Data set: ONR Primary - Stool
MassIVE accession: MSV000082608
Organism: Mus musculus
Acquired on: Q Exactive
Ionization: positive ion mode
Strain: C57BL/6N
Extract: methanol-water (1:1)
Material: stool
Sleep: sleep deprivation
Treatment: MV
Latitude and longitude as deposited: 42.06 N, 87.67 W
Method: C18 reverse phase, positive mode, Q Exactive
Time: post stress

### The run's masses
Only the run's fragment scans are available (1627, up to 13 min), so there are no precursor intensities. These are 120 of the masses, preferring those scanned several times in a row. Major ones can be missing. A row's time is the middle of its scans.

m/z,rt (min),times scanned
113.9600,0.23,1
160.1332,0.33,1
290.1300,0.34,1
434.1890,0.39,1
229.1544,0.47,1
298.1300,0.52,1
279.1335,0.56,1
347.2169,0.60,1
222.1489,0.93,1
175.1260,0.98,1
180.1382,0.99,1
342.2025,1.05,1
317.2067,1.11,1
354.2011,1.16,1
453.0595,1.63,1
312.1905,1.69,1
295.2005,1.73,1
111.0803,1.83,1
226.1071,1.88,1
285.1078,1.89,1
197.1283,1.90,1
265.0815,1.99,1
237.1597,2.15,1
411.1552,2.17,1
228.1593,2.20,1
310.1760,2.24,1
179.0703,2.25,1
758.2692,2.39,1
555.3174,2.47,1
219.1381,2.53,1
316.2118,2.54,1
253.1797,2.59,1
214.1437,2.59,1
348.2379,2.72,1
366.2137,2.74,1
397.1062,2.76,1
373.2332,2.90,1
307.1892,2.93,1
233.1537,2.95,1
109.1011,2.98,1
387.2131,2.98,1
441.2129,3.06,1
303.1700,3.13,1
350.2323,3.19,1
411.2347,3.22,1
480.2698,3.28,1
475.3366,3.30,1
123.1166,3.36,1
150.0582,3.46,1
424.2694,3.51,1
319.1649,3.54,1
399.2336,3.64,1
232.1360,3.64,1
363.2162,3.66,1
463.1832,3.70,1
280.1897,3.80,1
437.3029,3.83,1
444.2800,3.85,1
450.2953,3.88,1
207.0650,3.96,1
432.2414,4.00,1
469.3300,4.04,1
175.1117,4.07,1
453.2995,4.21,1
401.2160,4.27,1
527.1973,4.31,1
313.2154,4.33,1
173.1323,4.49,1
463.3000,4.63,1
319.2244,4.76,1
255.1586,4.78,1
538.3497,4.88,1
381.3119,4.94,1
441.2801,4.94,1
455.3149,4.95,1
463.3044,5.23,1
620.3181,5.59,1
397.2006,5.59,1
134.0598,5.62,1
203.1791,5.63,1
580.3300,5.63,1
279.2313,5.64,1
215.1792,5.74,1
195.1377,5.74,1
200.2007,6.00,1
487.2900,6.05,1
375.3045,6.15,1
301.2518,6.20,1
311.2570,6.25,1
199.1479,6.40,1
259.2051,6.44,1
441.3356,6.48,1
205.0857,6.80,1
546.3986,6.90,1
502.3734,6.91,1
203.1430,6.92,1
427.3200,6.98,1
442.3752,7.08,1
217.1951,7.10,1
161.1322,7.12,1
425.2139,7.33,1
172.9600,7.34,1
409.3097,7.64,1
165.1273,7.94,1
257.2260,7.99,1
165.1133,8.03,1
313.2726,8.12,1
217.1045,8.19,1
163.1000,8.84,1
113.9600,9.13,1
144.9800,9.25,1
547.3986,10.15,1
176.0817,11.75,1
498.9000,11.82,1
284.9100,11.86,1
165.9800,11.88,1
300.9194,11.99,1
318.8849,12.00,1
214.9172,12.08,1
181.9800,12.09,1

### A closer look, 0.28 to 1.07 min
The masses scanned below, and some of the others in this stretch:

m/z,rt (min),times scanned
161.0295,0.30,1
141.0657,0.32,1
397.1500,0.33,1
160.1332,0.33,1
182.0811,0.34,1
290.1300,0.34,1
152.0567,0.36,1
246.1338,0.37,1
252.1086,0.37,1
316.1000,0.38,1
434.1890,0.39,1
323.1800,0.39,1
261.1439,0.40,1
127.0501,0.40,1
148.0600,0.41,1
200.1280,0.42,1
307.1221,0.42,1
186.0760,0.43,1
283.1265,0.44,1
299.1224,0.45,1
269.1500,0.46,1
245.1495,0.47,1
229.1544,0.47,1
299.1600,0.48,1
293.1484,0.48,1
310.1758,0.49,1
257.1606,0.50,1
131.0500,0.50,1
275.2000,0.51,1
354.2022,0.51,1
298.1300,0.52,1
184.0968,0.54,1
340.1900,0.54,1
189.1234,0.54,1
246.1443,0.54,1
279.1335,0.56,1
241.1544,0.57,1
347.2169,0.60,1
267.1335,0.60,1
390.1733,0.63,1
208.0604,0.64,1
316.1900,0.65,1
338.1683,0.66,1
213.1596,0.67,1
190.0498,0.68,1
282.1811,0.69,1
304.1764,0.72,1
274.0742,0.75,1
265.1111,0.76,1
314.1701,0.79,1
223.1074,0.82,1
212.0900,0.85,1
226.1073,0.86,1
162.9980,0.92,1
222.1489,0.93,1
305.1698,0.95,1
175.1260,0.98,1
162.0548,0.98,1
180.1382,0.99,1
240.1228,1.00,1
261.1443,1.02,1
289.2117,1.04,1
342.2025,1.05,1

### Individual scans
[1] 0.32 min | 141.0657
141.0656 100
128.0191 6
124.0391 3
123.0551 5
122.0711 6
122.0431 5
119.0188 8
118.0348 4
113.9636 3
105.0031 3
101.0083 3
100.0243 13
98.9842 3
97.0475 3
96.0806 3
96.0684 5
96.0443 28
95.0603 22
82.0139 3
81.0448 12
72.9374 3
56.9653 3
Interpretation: Ion C6H9N2O2+, likely [M+H]+ of C6H8N2O2; structure open. Confidence 0.96.
Ranked candidates for C6H8N2O2 [M+H]+:
  0.48 imidazole propionate, O=C(O)CCc1c[nH]cn1
  0.05 2-(1,2-dihydropyrazin-2-yl)acetic acid, O=C(O)CC1C=NC=CN1
  0.47 something else
Peak formulas, by exact mass:
  81.0448 = C4H5N2+
  95.0603 = C5H7N2+
  96.0443 = C5H6NO+
  123.0551 = C6H7N2O+
  124.0391 = C6H6NO2+
  141.0656 = C6H9N2O2+ precursor

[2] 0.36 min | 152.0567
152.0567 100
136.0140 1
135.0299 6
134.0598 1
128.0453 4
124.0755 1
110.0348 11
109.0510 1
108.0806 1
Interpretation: The ion is C5H6N5O+. Confidence 1.00. Class: Imidazopyrimidines.
Peak formulas, by exact mass:
  109.0510 = C4H5N4+
  110.0348 = C4H4N3O+
  135.0299 = C5H3N4O+
  152.0567 = C5H6N5O+ precursor

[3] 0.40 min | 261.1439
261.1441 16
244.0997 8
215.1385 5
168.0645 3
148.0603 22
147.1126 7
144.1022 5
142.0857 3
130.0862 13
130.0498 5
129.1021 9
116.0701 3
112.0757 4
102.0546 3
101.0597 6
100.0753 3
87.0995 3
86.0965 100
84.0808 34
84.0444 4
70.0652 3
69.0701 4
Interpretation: Ion C11H21N2O5+, likely [M+H]+ of C11H20N2O5; structure open. Confidence 0.96. Class: Carboxylic acids and derivatives.
Ranked candidates for C11H20N2O5 [M+H]+:
  0.11 Leu-Glu, CC(C)CC(N)C(=O)NC(CCC(=O)O)C(=O)O
  0.05 Isoleucylglutamate, CCC(C)C(N)C(=O)NC(CCC(=O)O)C(=O)O
  0.84 something else
Peak formulas, by exact mass:
  69.0701 = C5H9+
  84.0808 = C5H10N+
  86.0965 = C5H12N+
  101.0597 = C5H9O2+
  129.1021 = C6H13N2O+
  130.0498 = C5H8NO3+
  130.0862 = C6H12NO2+
  144.1022 = C7H14NO2+
  147.1126 = C6H15N2O2+
  148.0603 = C5H10NO4+
  215.1385 = C10H19N2O3+
  261.1441 = C11H21N2O5+ precursor

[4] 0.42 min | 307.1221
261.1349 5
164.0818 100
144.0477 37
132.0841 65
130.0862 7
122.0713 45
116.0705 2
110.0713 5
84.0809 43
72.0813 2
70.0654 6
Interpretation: Ion C14H19N4O2S+, likely [M]+ of C14H19N4O2S; structure open. Confidence 0.98.
Ranked candidates for C14H19N4O2S [M]+:
  0.23 CC(=O)OCCc1sc[n+](Cc2cnc(C)nc2N)c1C
  0.13 CC(=O)Nc1nc(C)ncc1C[n+]1csc(CCO)c1C (in silico)
  0.04 CC(=O)Nc1ccc(C[n+]2csc(CCO)c2C)c(N)n1
  0.60 something else
Peak formulas, by exact mass:
  70.0654 = C4H8N+
  84.0809 = C5H10N+
  110.0713 = C5H8N3+
  122.0713 = C6H8N3+
  130.0862 = C6H12NO2+
  132.0841 = C6H14NS+
  144.0477 = C6H10NOS+
  164.0818 = C8H10N3O+
  261.1349 = C13H17N4O2+

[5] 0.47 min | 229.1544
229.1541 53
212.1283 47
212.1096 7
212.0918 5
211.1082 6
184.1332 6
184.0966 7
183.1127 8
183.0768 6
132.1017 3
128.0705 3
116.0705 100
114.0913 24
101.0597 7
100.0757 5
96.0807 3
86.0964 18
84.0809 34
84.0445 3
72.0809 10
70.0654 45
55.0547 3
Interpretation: Ion C11H21N2O3+, likely [M+H]+ of C11H20N2O3; structure open. Confidence 0.98. Class: Carboxylic acids and derivatives.
Ranked candidates for C11H20N2O3 [M+H]+:
  0.19 1-(6-aminohexanoyl)pyrrolidine-2-carboxylic acid, NCCCCCC(=O)N1CCCC1C(=O)O (in silico)
  0.81 something else
Peak formulas, by exact mass:
  70.0654 = C4H8N+
  72.0809 = C4H10N+
  84.0809 = C5H10N+
  86.0964 = C5H12N+
  100.0757 = C5H10NO+
  101.0597 = C5H9O2+
  114.0913 = C6H12NO+
  116.0705 = C5H10NO2+
  183.1127 = C9H15N2O2+
  184.0966 = C9H14NO3+
  184.1332 = C10H18NO2+
  212.1283 = C11H18NO3+
  229.1541 = C11H21N2O3+ precursor

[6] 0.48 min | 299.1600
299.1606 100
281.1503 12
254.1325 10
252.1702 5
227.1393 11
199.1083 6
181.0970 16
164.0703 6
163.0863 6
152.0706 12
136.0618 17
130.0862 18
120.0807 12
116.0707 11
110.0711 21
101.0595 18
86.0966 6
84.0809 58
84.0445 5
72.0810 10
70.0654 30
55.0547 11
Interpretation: The ion is C14H23N2O5+. Confidence 0.97.
Peak formulas, by exact mass:
  55.0547 = C4H7+
  70.0654 = C4H8N+
  72.0810 = C4H10N+
  84.0445 = C4H6NO+
  84.0809 = C5H10N+
  86.0966 = C5H12N+
  101.0595 = C5H9O2+
  116.0707 = C5H10NO2+
  120.0807 = C8H10N+
  130.0862 = C6H12NO2+
  152.0706 = C8H10NO2+
  163.0863 = C9H11N2O+
  164.0703 = C9H10NO2+
  181.0970 = C9H13N2O2+
  199.1083 = C9H15N2O3+
  227.1393 = C11H19N2O3+
  281.1503 = C14H21N2O4+
  299.1606 = C14H23N2O5+ precursor

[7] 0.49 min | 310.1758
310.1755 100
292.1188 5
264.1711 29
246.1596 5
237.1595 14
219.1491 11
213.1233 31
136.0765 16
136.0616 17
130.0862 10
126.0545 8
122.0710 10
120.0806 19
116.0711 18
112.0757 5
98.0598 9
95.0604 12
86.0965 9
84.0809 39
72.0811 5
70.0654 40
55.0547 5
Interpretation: Ion C15H24N3O4+, likely [M+H]+ of C15H23N3O4; structure open. Confidence 0.81.
Ranked candidates for C15H23N3O4 [M+H]+:
  0.48 Pro-Pro-Pro, O=C(O)C1CCCN1C(=O)C1CCCN1C(=O)C1CCCN1
  0.52 something else
Peak formulas, by exact mass:
  55.0547 = C4H7+
  70.0654 = C4H8N+
  72.0811 = C4H10N+
  84.0809 = C5H10N+
  86.0965 = C5H12N+
  95.0604 = C5H7N2+
  98.0598 = C5H8NO+
  112.0757 = C6H10NO+
  116.0711 = C5H10NO2+
  120.0806 = C8H10N+
  122.0710 = C6H8N3+
  126.0545 = C6H8NO2+
  130.0862 = C6H12NO2+
  136.0765 = C8H10NO+
  213.1233 = C10H17N2O3+
  219.1491 = C13H19N2O+
  237.1595 = C13H21N2O2+
  246.1596 = C14H20N3O+
  264.1711 = C14H22N3O2+
  310.1755 = C15H24N3O4+ precursor

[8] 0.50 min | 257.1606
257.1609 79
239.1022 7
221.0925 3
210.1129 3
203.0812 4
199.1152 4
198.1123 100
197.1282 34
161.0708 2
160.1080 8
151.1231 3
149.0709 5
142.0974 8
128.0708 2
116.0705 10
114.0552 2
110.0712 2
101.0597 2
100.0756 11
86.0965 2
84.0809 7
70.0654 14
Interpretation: Ion C11H21N4O3+, likely [M+H]+ of C11H20N4O3; structure open. Confidence 0.97. Class: Carboxylic acids and derivatives.
Ranked candidates for C11H20N4O3 [M+H]+:
  0.20 N=C(N)NCCCCC(=O)N1CCCC1C(=O)O (in silico)
  0.80 something else
Peak formulas, by exact mass:
  70.0654 = C4H8N+
  84.0809 = C5H10N+
  100.0756 = C5H10NO+
  116.0705 = C5H10NO2+
  142.0974 = C6H12N3O+
  149.0709 = C8H9N2O+
  160.1080 = C6H14N3O2+
  197.1282 = C10H17N2O2+
  198.1123 = C10H16NO3+
  257.1609 = C11H21N4O3+ precursor

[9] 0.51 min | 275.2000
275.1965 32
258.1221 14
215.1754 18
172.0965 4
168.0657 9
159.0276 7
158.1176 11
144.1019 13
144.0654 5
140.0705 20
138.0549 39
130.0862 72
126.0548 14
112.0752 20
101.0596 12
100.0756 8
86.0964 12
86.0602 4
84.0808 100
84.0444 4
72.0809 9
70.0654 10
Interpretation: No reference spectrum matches. No confident formula. By mass alone: 101.0596 C5H9O2+, 86.0964 C5H12N+, 84.0808 C5H10N+, 72.0809 C4H10N+, 70.0654 C4H8N+. Possible markers: 84.0808 (lysine or pipecolate immonium).

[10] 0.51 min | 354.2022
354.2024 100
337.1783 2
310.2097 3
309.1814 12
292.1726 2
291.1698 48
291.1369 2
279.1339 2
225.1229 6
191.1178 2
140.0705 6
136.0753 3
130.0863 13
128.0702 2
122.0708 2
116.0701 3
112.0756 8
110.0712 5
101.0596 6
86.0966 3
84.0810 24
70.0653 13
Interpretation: C17H28N3O5+ fits the precursor's mass; [M+H]+ of C17H27N3O5. Structure not assigned.
Peak formulas, by exact mass:
  70.0653 = C4H8N+
  84.0810 = C5H10N+
  86.0966 = C5H12N+
  101.0596 = C5H9O2+
  110.0712 = C5H8N3+
  112.0756 = C6H10NO+
  116.0701 = C5H10NO2+
  122.0708 = C6H8N3+
  128.0702 = C6H10NO2+
  130.0863 = C6H12NO2+
  136.0753 = C8H10NO+
  140.0705 = C7H10NO2+
  191.1178 = C11H15N2O+
  225.1229 = C11H17N2O3+
  279.1339 = C14H19N2O4+
  291.1698 = C16H23N2O3+
  309.1814 = C16H25N2O4+
  354.2024 = C17H28N3O5+ precursor

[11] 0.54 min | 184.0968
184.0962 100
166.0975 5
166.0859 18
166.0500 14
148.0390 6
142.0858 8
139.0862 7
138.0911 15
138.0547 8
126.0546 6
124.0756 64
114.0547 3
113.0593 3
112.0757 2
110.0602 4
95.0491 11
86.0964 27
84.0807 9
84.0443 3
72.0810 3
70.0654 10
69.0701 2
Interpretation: The ion is C9H14NO3+. Confidence 1.00.
Ranked candidates for C9H15NO4 [M+H-H2O]+:
  0.12 CC(=CC(=O)NCCC(=O)O)CCO (in silico)
  0.88 something else
Peak formulas, by exact mass:
  70.0654 = C4H8N+
  72.0810 = C4H10N+
  84.0443 = C4H6NO+
  84.0807 = C5H10N+
  86.0964 = C5H12N+
  95.0491 = C6H7O+
  110.0602 = C6H8NO+
  113.0593 = C6H9O2+
  114.0547 = C5H8NO2+
  124.0756 = C7H10NO+
  126.0546 = C6H8NO2+
  138.0547 = C7H8NO2+
  138.0911 = C8H12NO+
  142.0858 = C7H12NO2+
  166.0859 = C9H12NO2+
  184.0962 = C9H14NO3+ precursor

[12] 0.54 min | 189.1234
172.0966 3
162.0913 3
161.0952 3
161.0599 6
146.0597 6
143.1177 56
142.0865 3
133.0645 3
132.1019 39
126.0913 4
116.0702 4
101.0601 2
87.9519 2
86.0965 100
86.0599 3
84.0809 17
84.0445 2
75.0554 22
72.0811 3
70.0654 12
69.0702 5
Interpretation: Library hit: Gly-Ile; C8H16N2O3; [M+H]+; CCC(C)C(NC(=O)CN)C(=O)O. Isomers are not excluded. (Organic acids and derivatives / Carboxylic acids and derivatives).
Peak formulas, by exact mass:
  69.0702 = C5H9+
  75.0554 = C2H7N2O+
  86.0965 = C5H12N+
  132.1019 = C6H14NO2+
  143.1177 = C7H15N2O+

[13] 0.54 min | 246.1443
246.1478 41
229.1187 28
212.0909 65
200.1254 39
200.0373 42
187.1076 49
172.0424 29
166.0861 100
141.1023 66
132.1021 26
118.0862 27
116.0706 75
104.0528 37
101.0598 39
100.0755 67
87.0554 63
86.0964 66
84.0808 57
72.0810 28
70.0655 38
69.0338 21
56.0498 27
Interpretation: Ion C10H20N3O4+, likely [M+H]+ of C10H19N3O4; structure open. Confidence 0.99. Class: Carboxylic acids and derivatives.
Peak formulas, by exact mass:
  56.0498 = C3H6N+
  69.0338 = C4H5O+
  70.0655 = C4H8N+
  72.0810 = C4H10N+
  84.0808 = C5H10N+
  86.0964 = C5H12N+
  87.0554 = C3H7N2O+
  100.0755 = C5H10NO+
  101.0598 = C5H9O2+
  116.0706 = C5H10NO2+
  118.0862 = C5H12NO2+
  132.1021 = C6H14NO2+
  141.1023 = C7H13N2O+
  166.0861 = C9H12NO2+
  187.1076 = C8H15N2O3+
  229.1187 = C10H17N2O4+

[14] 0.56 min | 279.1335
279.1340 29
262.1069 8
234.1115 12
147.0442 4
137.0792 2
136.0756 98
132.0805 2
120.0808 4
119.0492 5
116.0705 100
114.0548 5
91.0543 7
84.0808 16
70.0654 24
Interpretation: [M+H]+ of tyrosyl-proline (C14H18N2O4); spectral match. NC(Cc1ccc(O)cc1)C(=O)N1CCCC1C(=O)O.
Peak formulas, by exact mass:
  70.0654 = C4H8N+ pyrrolinium (proline/pyrrolidine immonium)
  84.0808 = C5H10N+
  91.0543 = C7H7+ benzyl/tropylium
  114.0548 = C5H8NO2+ (piece *N1CCCC1C(=O)O)
  116.0705 = C5H10NO2+ (piece *N1CCCC1C(=O)O)
  119.0492 = C8H7O+
  120.0808 = C8H10N+ phenylalanine immonium
  132.0805 = C9H10N+
  136.0756 = C8H10NO+ tyrosine immonium
  147.0442 = C9H7O2+
  234.1115 = C13H16NO3+
  262.1069 = C14H16NO4+
  279.1340 = C14H19N2O4+ precursor

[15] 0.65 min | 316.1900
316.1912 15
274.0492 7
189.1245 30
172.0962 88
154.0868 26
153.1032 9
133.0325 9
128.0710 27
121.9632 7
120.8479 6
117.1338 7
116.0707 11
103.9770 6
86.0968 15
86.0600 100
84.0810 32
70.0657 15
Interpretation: Best formula C19H25NO3 as [M+H]+; not identified further.
Peak formulas, by exact mass:
  70.0657 = C4H8N+
  84.0810 = C5H10N+
  86.0600 = C4H8NO+
  86.0968 = C5H12N+
  116.0707 = C5H10NO2+
  128.0710 = C6H10NO2+
  154.0868 = C8H12NO2+
  172.0962 = C8H14NO3+
  316.1912 = C19H26NO3+ precursor

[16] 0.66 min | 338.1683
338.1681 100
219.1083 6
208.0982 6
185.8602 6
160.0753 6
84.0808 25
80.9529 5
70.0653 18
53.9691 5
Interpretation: Ion C14H25N3NaO5+, likely [M+Na]+ of C14H25N3O5; structure open. This ion alone may not settle the call. Confidence 0.91.
Peak formulas, by exact mass:
  70.0653 = C4H8N+
  84.0808 = C5H10N+
  160.0753 = C10H10NO+
  338.1681 = C14H25N3NaO5+ precursor

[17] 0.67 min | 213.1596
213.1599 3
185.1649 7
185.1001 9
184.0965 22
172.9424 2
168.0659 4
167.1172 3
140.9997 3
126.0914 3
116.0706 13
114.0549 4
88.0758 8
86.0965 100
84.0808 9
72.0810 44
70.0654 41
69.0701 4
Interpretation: The ion is C11H21N2O2+. Confidence 1.00. Class: Carboxylic acids and derivatives.
Peak formulas, by exact mass:
  69.0701 = C5H9+
  70.0654 = C4H8N+
  72.0810 = C4H10N+
  84.0808 = C5H10N+
  86.0965 = C5H12N+
  88.0758 = C4H10NO+
  116.0706 = C5H10NO2+
  185.1649 = C10H21N2O+
  213.1599 = C11H21N2O2+ precursor

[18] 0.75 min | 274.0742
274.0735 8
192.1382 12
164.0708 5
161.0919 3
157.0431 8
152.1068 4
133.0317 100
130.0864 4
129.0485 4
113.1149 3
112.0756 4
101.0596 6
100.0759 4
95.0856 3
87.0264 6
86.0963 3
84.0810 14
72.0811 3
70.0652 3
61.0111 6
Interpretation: Tentative composition C11H16NO5S+. This scan alone may not settle the call. Confidence 0.75.
Peak formulas, by exact mass:
  61.0111 = C2H5S+
  84.0810 = C5H10N+
  87.0264 = C4H7S+
  101.0596 = C5H9O2+
  130.0864 = C6H12NO2+
  133.0317 = C5H9O2S+
  164.0708 = C9H10NO2+
  274.0735 = C11H16NO5S+ precursor

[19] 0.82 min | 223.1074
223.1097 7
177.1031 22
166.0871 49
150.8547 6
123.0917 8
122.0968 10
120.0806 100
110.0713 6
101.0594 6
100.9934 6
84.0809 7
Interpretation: Glycyl-phenylalanine, NCC(=O)NC(Cc1ccccc1)C(=O)O or a close isomer (C11H14N2O3, [M+H]+). Confidence 0.91. Class: Carboxylic acids and derivatives.
Peak formulas, by exact mass:
  84.0809 = C5H10N+
  101.0594 = C5H9O2+
  120.0806 = C8H10N+
  122.0968 = C8H12N+
  123.0917 = C7H11N2+
  166.0871 = C9H12NO2+
  223.1097 = C11H15N2O3+ precursor

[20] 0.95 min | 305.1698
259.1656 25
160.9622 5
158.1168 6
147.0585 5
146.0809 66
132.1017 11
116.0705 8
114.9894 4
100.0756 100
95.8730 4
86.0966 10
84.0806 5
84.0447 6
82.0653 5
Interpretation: Ion C13H25N2O6+, likely [M+H]+ of C13H24N2O6; structure open. Confidence 0.99.
Ranked candidates for C13H24N2O6 [M+H]+:
  0.05 CCC(C)C(NC(=O)C(NC(C)C(=O)O)C(C)O)C(=O)O (in silico)
  0.05 CCC(C)C(NC(=O)C(C)NC(C(=O)O)C(C)O)C(=O)O (in silico)
  0.90 something else
Peak formulas, by exact mass:
  82.0653 = C5H8N+
  84.0447 = C4H6NO+
  84.0806 = C5H10N+
  86.0966 = C5H12N+
  100.0756 = C5H10NO+
  116.0705 = C5H10NO2+
  132.1017 = C6H14NO2+
  146.0809 = C6H12NO3+
  158.1168 = C8H16NO2+
  259.1656 = C12H23N2O4+

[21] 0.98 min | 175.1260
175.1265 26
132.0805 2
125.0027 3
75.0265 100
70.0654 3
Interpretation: Ion C8H19N2S+, likely [M+H]+ of C8H18N2S; structure open. Confidence 0.95.
Peak formulas, by exact mass:
  75.0265 = C3H7S+
  175.1265 = C8H19N2S+ precursor

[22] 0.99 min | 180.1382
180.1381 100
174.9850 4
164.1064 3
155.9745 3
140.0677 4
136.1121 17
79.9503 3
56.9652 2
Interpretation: The ion is C11H18NO+. Confidence 0.97.
Ranked candidates for C11H19NO2 [M+H-H2O]+:
  0.33 O=C(O)CC1CCCN2CCCCC12
  0.67 something else
Peak formulas, by exact mass:
  136.1121 = C9H14N+
  164.1064 = C10H14NO+
  180.1381 = C11H18NO+ precursor

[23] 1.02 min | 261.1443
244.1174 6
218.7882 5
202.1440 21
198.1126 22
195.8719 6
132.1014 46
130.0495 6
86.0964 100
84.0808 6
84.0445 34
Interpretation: [M+H]+ of gamma-Glutamylleucine (C11H20N2O5); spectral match. CC(C)CC(NC(=O)CCC(N)C(=O)O)C(=O)O A positional isomer or stereoisomer could give the same spectrum. Compound class: Carboxylic acids and derivatives.
Peak formulas, by exact mass:
  84.0445 = C4H6NO+
  86.0964 = C5H12N+
  130.0495 = C5H8NO3+
  132.1014 = C6H14NO2+
  198.1126 = C10H16NO3+
  244.1174 = C11H18NO5+

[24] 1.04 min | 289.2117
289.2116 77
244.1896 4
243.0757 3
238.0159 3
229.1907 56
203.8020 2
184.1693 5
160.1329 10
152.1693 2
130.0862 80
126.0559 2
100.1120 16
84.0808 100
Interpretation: Ion C14H29N2O4+, likely [M+H]+ of C14H28N2O4; structure open. Confidence 0.96. Class: Carboxylic acids and derivatives.
Peak formulas, by exact mass:
  84.0808 = C5H10N+
  100.1120 = C6H14N+
  130.0862 = C6H12NO2+
  160.1329 = C8H18NO2+
  184.1693 = C11H22NO+
  229.1907 = C12H25N2O2+
  289.2116 = C14H29N2O4+ precursor

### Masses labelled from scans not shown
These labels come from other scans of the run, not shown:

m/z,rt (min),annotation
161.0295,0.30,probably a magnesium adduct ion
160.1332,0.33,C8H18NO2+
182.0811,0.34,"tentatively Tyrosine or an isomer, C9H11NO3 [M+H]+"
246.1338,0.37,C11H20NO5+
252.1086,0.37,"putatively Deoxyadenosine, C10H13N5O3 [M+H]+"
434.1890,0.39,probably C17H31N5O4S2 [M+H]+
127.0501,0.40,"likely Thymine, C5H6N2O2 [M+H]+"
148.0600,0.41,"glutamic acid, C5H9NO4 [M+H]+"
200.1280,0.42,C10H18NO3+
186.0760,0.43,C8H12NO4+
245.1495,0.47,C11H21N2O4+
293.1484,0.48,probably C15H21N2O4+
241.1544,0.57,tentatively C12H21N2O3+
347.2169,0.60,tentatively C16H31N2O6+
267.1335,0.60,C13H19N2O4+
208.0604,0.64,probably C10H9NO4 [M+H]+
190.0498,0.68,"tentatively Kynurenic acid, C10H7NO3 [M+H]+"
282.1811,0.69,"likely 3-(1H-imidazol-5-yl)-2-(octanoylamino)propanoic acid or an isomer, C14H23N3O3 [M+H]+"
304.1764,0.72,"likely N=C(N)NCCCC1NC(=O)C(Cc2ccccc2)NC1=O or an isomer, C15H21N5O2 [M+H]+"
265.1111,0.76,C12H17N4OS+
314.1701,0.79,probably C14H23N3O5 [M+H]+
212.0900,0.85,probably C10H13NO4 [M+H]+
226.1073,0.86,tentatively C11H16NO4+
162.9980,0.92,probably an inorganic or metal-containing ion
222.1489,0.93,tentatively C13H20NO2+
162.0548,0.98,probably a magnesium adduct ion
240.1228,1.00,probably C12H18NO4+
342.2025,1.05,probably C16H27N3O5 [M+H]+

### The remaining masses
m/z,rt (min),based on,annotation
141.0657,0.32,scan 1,probably C6H8N2O2 [M+H]+
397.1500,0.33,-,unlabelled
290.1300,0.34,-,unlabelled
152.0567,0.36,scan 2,C5H6N5O+
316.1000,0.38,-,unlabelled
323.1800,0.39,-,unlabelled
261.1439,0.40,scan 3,probably C11H20N2O5 [M+H]+
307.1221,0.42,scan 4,probably C14H19N4O2S [M]+
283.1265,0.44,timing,probably [M+Na]+ of the molecule that gives 261.1439 (C11H20N2O5)
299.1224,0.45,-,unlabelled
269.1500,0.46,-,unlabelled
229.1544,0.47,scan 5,probably C11H20N2O3 [M+H]+
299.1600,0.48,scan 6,C14H23N2O5+
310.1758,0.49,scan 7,probably C15H23N3O4 [M+H]+
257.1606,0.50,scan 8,probably C11H20N4O3 [M+H]+
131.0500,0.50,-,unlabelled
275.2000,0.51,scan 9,unlabelled
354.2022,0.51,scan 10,probably C17H27N3O5 [M+H]+
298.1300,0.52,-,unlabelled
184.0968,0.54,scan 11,C9H14NO3+
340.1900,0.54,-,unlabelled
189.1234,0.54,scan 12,"putatively Gly-Ile or an isomer, C8H16N2O3 [M+H]+"
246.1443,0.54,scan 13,probably C10H19N3O4 [M+H]+
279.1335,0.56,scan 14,"putatively tyrosyl-proline, C14H18N2O4 [M+H]+"
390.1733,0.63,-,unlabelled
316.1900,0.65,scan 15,probably C19H25NO3 [M+H]+
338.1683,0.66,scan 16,probably C14H25N3O5 [M+Na]+
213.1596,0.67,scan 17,C11H21N2O2+
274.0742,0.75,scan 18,tentatively C11H16NO5S+
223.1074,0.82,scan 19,"Glycyl-phenylalanine or an isomer, C11H14N2O3 [M+H]+"
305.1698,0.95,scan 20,probably C13H24N2O6 [M+H]+
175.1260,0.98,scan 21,probably C8H18N2S [M+H]+
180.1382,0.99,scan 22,C11H18NO+
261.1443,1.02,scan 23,"putatively gamma-Glutamylleucine or an isomer, C11H20N2O5 [M+H]+"
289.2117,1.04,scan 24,probably C14H28N2O4 [M+H]+

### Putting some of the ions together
- At 0.40 min, 2 masses probably come from one molecule, C11H20N2O5: 261.1439 [M+H]+ and 283.1265 [M+Na]+.